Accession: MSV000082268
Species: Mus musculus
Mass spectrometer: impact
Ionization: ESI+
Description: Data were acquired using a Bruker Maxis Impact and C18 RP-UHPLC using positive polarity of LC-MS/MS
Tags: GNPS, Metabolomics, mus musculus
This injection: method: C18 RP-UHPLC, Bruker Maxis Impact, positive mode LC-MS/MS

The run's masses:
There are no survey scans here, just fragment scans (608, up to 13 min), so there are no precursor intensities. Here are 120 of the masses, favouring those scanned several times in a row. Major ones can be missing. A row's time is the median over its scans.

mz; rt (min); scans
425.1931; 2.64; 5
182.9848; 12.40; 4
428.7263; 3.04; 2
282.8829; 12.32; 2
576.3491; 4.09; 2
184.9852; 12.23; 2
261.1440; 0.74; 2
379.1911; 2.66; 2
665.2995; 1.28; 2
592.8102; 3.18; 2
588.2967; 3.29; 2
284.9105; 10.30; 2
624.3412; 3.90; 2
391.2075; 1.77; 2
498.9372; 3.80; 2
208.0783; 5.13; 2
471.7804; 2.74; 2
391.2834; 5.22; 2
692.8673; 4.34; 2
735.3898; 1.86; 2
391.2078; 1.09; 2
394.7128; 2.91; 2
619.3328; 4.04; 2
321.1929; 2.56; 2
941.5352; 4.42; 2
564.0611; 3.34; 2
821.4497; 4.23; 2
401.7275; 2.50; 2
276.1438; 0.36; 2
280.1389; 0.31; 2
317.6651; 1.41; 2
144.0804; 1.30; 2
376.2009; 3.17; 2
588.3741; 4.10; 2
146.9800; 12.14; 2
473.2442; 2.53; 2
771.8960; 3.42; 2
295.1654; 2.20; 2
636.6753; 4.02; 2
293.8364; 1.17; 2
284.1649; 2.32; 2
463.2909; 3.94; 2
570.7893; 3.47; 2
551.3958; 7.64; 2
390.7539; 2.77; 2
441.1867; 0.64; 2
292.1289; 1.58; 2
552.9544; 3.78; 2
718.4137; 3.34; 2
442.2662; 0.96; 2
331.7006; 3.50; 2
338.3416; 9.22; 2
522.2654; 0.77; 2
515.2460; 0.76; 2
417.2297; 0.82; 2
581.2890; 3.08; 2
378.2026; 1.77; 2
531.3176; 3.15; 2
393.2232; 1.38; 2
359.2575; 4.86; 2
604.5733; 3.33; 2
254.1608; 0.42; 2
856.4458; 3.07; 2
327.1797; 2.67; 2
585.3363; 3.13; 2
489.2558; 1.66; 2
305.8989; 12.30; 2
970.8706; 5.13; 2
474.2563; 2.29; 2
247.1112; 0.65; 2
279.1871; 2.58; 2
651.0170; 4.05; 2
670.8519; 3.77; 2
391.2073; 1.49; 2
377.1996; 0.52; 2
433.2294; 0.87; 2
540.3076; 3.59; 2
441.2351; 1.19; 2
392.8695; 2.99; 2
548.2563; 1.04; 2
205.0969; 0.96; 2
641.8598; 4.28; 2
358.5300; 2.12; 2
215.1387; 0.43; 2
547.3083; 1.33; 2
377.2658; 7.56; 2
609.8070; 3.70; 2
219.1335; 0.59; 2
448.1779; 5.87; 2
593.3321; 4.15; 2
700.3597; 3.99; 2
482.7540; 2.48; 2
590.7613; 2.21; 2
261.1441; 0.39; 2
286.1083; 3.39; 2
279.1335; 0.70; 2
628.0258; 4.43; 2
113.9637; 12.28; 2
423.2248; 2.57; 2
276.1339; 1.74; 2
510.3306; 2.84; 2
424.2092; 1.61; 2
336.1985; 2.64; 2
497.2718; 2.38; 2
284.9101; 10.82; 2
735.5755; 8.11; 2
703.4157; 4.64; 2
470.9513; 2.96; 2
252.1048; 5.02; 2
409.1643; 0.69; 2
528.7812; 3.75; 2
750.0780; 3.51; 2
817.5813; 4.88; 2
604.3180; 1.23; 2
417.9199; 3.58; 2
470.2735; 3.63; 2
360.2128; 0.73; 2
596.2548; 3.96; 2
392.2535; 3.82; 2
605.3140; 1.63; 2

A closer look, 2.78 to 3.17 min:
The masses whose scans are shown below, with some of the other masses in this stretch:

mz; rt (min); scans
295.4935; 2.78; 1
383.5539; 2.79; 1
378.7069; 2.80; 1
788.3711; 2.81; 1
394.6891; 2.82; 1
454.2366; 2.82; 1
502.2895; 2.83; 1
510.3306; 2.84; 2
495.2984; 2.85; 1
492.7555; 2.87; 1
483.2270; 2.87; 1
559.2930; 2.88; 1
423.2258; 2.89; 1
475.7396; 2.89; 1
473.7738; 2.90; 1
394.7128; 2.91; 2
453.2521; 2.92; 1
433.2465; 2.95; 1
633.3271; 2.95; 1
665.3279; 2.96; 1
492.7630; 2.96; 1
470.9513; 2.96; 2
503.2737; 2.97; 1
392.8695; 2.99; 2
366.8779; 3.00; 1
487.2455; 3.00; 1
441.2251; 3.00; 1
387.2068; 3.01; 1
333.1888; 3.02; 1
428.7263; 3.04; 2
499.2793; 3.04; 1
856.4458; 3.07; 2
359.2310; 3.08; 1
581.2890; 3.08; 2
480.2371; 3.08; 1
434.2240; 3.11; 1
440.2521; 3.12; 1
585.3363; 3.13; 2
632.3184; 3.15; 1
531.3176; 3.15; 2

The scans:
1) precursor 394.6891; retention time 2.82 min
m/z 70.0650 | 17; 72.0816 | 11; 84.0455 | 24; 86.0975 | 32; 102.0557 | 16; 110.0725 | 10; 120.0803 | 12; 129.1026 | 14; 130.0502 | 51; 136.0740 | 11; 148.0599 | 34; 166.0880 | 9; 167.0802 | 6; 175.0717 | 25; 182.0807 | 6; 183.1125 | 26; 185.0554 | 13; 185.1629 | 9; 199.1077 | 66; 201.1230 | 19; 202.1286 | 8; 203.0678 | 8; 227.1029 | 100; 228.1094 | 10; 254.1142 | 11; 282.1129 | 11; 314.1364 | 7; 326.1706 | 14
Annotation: Small ions: 130.0502 C5H8NO3+, 129.1026 C6H13N2O+, 120.0803 C8H10N+, 70.0650 C4H8N+.

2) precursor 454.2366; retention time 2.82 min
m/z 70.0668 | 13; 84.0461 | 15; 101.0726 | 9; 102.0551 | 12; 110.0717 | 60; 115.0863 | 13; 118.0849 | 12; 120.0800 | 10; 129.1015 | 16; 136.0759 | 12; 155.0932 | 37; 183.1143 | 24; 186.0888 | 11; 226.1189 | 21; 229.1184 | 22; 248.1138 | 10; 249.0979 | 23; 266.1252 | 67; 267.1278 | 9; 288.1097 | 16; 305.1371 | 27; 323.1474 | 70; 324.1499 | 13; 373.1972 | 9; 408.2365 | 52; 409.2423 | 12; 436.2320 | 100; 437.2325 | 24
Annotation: Small ions: 136.0759 C8H10NO+, 120.0800 C8H10N+, 115.0863 C5H11N2O+, 102.0551 C4H8NO2+.

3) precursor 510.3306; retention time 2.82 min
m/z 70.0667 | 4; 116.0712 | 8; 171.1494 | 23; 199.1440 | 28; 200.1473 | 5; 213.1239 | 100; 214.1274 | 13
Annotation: [M+H]+ of C25H43N5O6; probably CC(C)C(N)C(=O)NC(C(=O)NC(C(=O)N1CCCC1C(=O)N1CCCC1C(=O)O)C(C)C)C(C)C or a near isomer.
Fragment ions:
213.1239 C10H17N2O3+
199.1440 C10H19N2O2+
171.1494 C9H19N2O+
116.0712 C5H10NO2+

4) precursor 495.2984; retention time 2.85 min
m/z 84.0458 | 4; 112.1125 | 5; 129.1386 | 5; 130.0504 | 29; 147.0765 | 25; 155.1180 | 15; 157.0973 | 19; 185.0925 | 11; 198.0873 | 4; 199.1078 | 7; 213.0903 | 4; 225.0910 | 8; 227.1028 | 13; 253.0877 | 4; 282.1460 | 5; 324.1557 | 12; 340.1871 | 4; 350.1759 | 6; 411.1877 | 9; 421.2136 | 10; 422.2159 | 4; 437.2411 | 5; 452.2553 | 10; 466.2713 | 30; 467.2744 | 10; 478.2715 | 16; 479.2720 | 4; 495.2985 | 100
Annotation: Tentative composition C28H39N4O4+. A better scan would help confirm this.
Chance of each structure for C28H38N4O4 [M+H]+:
O=C1CC2NCCCNCCCCN(CCCN1)C(=O)CCc1ccc(O)c(c1)Oc1ccc2cc1 (in silico): 0.11
other: 0.89
Fragment ions:
495.2985 C28H39N4O4+ (precursor)
478.2715 C28H36N3O4+
466.2713 C27H36N3O4+
452.2553 C26H34N3O4+
437.2411 C26H33N2O4+
350.1759 C22H24NO3+
340.1871 C19H24N4O2+•
324.1557 C18H20N4O2+•
282.1460 C16H18N4O+•
253.0877 C19H11N+•
227.1028 C10H15N2O4+
225.0910 C15H13O2+
213.0903 C14H13O2+
199.1078 C9H15N2O3+
198.0873 C8H12N3O3+
185.0925 C8H13N2O3+
157.0973 C7H13N2O2+
155.1180 C8H15N2O+
147.0765 C5H11N2O3+
130.0504 C5H8NO3+
129.1386 C7H17N2+
112.1125 C7H14N+

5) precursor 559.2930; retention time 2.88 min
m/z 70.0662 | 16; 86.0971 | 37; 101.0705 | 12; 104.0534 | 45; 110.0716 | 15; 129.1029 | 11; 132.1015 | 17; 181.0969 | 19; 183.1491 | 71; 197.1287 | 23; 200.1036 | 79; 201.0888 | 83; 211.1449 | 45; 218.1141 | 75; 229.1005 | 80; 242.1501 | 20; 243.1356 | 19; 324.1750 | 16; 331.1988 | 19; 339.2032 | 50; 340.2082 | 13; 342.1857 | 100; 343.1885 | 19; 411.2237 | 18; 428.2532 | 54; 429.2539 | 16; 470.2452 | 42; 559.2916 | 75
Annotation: Ion C24H43N6O7S+, likely [M+H]+ of C24H42N6O7S; structure open.
Chance of each structure for C24H42N6O7S [M+H]+:
CCC(C)C(NC(=O)C1CCCN1C(=O)C(N)CCSC)C(=O)NC(CCC(N)=O)C(=O)NC(C)C(=O)O: 0.29
CSCCC(N)C(=O)N1CCCC1C(=O)NC(CC(C)C)C(=O)NC(CCC(N)=O)C(=O)NC(C)C(=O)O (in silico): 0.05
other: 0.66
Fragment ions:
559.2916 C24H43N6O7S+ (precursor)
428.2532 C16H38N5O6S+
411.2237 C19H31N4O6+
243.1356 C12H15N6+
242.1501 C11H20N3O3+
201.0888 C9H9N6+
197.1287 C10H17N2O2+
183.1491 C10H19N2O+
181.0969 C9H13N2O2+
132.1015 C6H14NO2+
129.1029 C6H13N2O+
110.0716 C5H8N3+
104.0534 C4H10NS+
101.0705 C4H9N2O+
86.0971 C5H12N+

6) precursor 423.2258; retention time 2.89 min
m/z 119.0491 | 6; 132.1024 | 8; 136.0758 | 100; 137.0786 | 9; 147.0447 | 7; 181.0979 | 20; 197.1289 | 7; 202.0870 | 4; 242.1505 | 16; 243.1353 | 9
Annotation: Tentative composition C20H31N4O6+. A better scan would help confirm this.
Chance of each structure for C20H30N4O6 [M+H]+:
Tyr-Gln-Leu, CC(C)CC(NC(=O)C(CCC(N)=O)NC(=O)C(N)Cc1ccc(O)cc1)C(=O)O: 0.18
Tyr-Gln-Ile, CCC(C)C(NC(=O)C(CCC(N)=O)NC(=O)C(N)Cc1ccc(O)cc1)C(=O)O: 0.06
other: 0.76
Fragment ions:
197.1289 C10H17N2O2+
147.0447 C9H7O2+
136.0758 C8H10NO+
132.1024 C6H14NO2+
119.0491 C8H7O+

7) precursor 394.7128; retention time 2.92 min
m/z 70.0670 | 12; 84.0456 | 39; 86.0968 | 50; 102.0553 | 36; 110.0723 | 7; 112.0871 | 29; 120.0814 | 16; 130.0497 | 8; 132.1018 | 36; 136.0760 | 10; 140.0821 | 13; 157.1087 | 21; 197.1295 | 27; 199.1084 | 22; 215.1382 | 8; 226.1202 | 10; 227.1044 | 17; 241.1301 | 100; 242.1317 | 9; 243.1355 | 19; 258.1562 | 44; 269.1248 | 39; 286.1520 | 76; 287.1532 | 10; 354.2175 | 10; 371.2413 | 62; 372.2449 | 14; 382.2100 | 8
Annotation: Small ions: 136.0760 C8H10NO+, 132.1018 C6H14NO2+, 130.0497 C5H8NO3+, 120.0814 C8H10N+, 102.0553 C4H8NO2+, 86.0968 C5H12N+.

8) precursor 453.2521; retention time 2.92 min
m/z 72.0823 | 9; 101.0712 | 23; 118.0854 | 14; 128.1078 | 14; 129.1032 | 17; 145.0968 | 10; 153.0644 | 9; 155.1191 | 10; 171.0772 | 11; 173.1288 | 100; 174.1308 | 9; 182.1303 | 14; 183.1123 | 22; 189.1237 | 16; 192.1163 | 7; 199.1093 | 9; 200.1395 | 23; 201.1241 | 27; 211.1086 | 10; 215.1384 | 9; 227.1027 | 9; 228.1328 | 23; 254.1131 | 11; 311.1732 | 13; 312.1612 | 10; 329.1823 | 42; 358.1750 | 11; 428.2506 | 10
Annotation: Small ions: 145.0968 C6H13N2O2+, 118.0854 C5H12NO2+, 101.0712 C4H9N2O+.

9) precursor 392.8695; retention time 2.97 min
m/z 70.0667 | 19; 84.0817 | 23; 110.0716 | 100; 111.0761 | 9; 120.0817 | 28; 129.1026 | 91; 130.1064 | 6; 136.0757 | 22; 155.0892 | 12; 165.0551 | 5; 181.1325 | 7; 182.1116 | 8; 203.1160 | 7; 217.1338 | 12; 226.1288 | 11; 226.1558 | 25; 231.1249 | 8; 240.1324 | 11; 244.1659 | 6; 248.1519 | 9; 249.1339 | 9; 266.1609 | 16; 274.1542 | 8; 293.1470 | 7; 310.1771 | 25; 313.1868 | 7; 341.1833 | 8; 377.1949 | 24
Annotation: Small ions: 136.0757 C8H10NO+, 129.1026 C6H13N2O+.

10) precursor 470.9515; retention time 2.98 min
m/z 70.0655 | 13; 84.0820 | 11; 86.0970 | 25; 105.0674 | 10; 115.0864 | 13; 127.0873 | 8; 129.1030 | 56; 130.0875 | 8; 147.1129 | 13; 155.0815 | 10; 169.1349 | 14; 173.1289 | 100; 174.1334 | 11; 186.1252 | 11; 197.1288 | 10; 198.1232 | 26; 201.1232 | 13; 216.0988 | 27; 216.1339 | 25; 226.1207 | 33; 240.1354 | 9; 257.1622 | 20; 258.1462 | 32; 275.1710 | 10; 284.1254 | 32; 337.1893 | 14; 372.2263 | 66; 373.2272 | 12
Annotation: Small ions: 115.0864 C5H11N2O+, 86.0970 C5H12N+, 70.0655 C4H8N+.

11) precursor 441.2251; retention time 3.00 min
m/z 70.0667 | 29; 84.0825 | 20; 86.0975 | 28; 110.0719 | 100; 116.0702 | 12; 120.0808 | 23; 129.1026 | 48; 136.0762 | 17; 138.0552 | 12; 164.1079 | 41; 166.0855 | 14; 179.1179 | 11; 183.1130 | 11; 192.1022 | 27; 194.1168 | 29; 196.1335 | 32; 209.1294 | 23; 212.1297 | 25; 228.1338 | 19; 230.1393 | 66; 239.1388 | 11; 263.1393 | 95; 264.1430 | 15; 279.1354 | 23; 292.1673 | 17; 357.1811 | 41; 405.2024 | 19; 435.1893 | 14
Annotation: Neutral losses: 2 H2O to 405.2024. Small ions: 138.0552 C7H8NO2+, 136.0762 C8H10NO+, 129.1026 C6H13N2O+, 120.0808 C8H10N+, 116.0702 C5H10NO2+.

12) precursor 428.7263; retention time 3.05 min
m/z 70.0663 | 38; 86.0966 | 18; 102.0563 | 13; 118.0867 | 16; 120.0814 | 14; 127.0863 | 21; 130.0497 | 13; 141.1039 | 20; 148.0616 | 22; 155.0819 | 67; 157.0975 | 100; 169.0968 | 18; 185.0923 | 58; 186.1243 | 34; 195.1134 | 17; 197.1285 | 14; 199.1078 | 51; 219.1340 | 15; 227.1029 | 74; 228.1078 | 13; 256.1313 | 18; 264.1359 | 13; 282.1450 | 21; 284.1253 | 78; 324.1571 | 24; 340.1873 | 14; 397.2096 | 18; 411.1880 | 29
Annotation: Small ions: 130.0497 C5H8NO3+, 127.0863 C6H11N2O+, 120.0814 C8H10N+, 118.0867 C5H12NO2+, 86.0966 C5H12N+.

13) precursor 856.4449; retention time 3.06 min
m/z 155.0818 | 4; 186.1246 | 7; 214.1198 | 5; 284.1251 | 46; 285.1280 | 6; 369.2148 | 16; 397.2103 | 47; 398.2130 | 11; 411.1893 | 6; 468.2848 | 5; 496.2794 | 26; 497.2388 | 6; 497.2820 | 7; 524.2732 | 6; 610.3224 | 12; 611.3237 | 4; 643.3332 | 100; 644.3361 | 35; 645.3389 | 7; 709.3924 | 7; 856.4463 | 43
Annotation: Ion C37H62N9O14+, likely [M+H]+ of C37H61N9O14; structure open. Class: Carboxylic acids and derivatives.
Chance of each structure for C37H61N9O14 [M+H]+:
CCC(C)C(NC(=O)C(CCC(=O)O)NC(=O)CNC(=O)C1CCCN1C(=O)C(NC(=O)C(N)CC(N)=O)C(C)C)C(=O)NC(C(=O)NC(CCC(=O)O)C(=O)O)C(C)C (in silico): 0.07
CC(C)CC(NC(=O)C(CCC(=O)O)NC(=O)CNC(=O)C1CCCN1C(=O)C(NC(=O)C(N)CC(N)=O)C(C)C)C(=O)NC(C(=O)NC(CCC(=O)O)C(=O)O)C(C)C (in silico): 0.04
other: 0.89
Fragment ions:
856.4463 C37H62N9O14+ (precursor)
524.2732 C29H38N3O6+
284.1251 C13H14N7O+
155.0818 C7H11N2O2+

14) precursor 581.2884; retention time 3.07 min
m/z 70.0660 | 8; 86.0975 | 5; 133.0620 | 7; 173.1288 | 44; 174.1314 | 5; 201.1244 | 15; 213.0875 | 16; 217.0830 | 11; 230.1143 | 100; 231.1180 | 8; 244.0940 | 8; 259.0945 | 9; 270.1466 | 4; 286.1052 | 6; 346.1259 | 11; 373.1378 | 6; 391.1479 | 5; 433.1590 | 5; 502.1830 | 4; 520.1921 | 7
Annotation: Tentative composition C24H42N6NaO9+. This ion alone may not settle the call.
Fragment ions:
433.1590 C19H26N2NaO8+
391.1479 C17H24N2NaO7+
373.1378 C17H22N2NaO6+
346.1259 C16H21NNaO6+
270.1466 C15H21NNaO2+
244.0940 C12H15NNaO3+
230.1143 C12H17NNaO2+
201.1244 C12H18NaO+
133.0620 C7H10NaO+

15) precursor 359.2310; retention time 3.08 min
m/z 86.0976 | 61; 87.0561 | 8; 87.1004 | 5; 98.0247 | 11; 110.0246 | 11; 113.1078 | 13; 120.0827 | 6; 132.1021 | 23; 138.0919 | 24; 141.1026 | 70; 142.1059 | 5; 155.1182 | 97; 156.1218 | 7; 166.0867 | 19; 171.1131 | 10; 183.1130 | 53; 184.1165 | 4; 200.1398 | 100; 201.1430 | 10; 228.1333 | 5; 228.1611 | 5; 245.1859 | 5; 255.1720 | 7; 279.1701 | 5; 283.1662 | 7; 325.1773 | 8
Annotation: Ion C16H31N4O5+, likely [M+H]+ of C16H30N4O5; structure open. Class: Polypeptides.
Fragment ions:
279.1701 C15H23N2O3+
245.1859 C12H25N2O3+
228.1333 C10H18N3O3+
200.1398 C9H18N3O2+
183.1130 C9H15N2O2+
171.1131 C8H15N2O2+
166.0867 C9H12NO2+
155.1182 C8H15N2O+
141.1026 C7H13N2O+
138.0919 C8H12NO+
132.1021 C6H14NO2+
113.1078 C6H13N2+

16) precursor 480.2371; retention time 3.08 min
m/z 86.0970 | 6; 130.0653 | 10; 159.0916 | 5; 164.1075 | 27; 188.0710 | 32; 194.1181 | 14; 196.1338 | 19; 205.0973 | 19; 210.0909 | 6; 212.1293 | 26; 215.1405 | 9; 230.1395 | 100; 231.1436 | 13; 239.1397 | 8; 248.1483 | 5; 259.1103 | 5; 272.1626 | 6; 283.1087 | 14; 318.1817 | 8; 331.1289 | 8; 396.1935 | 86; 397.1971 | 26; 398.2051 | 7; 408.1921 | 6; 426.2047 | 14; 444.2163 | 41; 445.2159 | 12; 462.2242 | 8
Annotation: Neutral losses: 2 H2O to 444.2163, 3 H2O to 426.2047. Small ions: 164.1075 C10H14NO+, 159.0916 C10H11N2+, 130.0653 C9H8N+, 86.0970 C5H12N+.

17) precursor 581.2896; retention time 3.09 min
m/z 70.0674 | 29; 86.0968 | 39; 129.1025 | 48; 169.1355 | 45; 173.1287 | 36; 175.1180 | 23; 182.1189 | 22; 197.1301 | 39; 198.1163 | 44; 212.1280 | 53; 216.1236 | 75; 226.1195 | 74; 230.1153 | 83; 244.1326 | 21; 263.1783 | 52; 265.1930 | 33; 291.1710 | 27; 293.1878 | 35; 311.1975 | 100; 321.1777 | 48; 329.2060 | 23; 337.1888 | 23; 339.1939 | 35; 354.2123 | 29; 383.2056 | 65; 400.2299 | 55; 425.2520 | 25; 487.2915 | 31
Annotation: Ion C24H42N6NaO9+, likely [M+Na]+ of C24H42N6O9; structure open. This ion alone may not settle the call.
Fragment ions:
293.1878 C19H26NaO+
263.1783 C20H23+
244.1326 C15H18NO2+
230.1153 C12H17NNaO2+
226.1195 C13H17NNaO+
212.1280 C11H18NO3+
175.1180 C6H15N4O2+
129.1025 C6H13N2O+
86.0968 C5H12N+

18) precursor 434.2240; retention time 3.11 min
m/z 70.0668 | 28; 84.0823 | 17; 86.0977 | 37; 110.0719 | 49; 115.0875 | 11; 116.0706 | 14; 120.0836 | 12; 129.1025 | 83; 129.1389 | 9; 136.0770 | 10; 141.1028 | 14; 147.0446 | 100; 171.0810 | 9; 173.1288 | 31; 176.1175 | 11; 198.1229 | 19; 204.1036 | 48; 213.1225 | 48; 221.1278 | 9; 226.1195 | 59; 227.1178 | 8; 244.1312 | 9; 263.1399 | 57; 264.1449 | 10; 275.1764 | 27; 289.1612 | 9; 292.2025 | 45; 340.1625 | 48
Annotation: Small ions: 129.1389 C7H17N2+, 129.1025 C6H13N2O+, 116.0706 C5H10NO2+.

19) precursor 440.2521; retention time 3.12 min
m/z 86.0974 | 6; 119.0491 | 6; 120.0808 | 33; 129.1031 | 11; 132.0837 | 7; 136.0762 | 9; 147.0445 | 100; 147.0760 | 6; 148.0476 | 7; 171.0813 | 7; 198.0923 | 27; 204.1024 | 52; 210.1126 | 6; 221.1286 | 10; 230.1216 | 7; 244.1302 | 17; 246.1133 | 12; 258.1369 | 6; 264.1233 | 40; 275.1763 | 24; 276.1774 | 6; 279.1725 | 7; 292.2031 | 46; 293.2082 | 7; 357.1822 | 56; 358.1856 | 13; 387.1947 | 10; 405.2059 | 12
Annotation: Ion C25H34N3O4+, likely [M+H]+ of C25H33N3O4; structure open. A better scan would help confirm this.
Chance of each structure for C25H33N3O4 [M+H]+:
O=C(C=Cc1ccc(O)cc1)NCCCCNCCCNC(=O)CCc1ccc(O)cc1 (in silico): 0.13
other: 0.87
Fragment ions:
357.1822 C23H23N3O+•
292.2031 C18H28O3+•
264.1233 C14H18NO4+
221.1286 C12H17N2O2+
210.1126 C11H16NO3+
204.1024 C12H14NO2+
147.0760 C5H11N2O3+
147.0445 C9H7O2+
136.0762 C8H10NO+
120.0808 C8H10N+
119.0491 C8H7O+

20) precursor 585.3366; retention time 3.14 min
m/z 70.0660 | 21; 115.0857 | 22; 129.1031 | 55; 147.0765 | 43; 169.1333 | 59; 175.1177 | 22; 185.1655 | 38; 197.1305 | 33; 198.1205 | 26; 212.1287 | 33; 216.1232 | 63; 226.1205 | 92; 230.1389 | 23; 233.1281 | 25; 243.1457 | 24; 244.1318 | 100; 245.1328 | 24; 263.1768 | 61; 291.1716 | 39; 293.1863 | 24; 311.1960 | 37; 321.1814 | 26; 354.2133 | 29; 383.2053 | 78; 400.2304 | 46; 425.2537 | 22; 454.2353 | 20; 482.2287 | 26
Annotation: Small ions: 169.1333 C9H17N2O+, 115.0857 C5H11N2O+.

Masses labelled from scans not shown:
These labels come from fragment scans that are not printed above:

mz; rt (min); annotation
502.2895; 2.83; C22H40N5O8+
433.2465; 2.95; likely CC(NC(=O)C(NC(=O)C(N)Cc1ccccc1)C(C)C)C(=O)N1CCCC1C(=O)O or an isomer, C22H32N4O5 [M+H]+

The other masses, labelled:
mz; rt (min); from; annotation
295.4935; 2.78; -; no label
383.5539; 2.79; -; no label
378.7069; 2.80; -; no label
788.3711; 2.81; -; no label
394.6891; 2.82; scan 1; no label
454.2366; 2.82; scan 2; no label
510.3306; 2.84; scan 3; likely CC(C)C(N)C(=O)NC(C(=O)NC(C(=O)N1CCCC1C(=O)N1CCCC1C(=O)O)C(C)C)C(C)C or an isomer, C25H43N5O6 [M+H]+
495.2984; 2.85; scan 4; tentatively C28H39N4O4+
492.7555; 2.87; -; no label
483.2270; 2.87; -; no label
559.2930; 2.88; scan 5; probably C24H42N6O7S [M+H]+
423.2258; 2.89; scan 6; tentatively C20H31N4O6+
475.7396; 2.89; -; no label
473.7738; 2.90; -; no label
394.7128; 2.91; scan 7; no label
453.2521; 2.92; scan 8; no label
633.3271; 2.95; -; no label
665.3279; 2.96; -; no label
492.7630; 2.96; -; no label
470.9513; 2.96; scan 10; no label
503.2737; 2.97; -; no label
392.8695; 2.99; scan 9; no label
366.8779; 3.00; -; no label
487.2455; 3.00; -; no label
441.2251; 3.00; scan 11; no label
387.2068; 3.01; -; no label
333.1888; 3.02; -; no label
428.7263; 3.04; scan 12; no label
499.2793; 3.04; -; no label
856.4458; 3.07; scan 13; probably C37H61N9O14 [M+H]+
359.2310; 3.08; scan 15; probably C16H30N4O5 [M+H]+
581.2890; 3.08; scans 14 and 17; probably C24H42N6O9 [M+Na]+
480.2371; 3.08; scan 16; no label
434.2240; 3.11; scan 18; no label
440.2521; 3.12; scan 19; probably C25H33N3O4 [M+H]+
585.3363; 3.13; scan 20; no label
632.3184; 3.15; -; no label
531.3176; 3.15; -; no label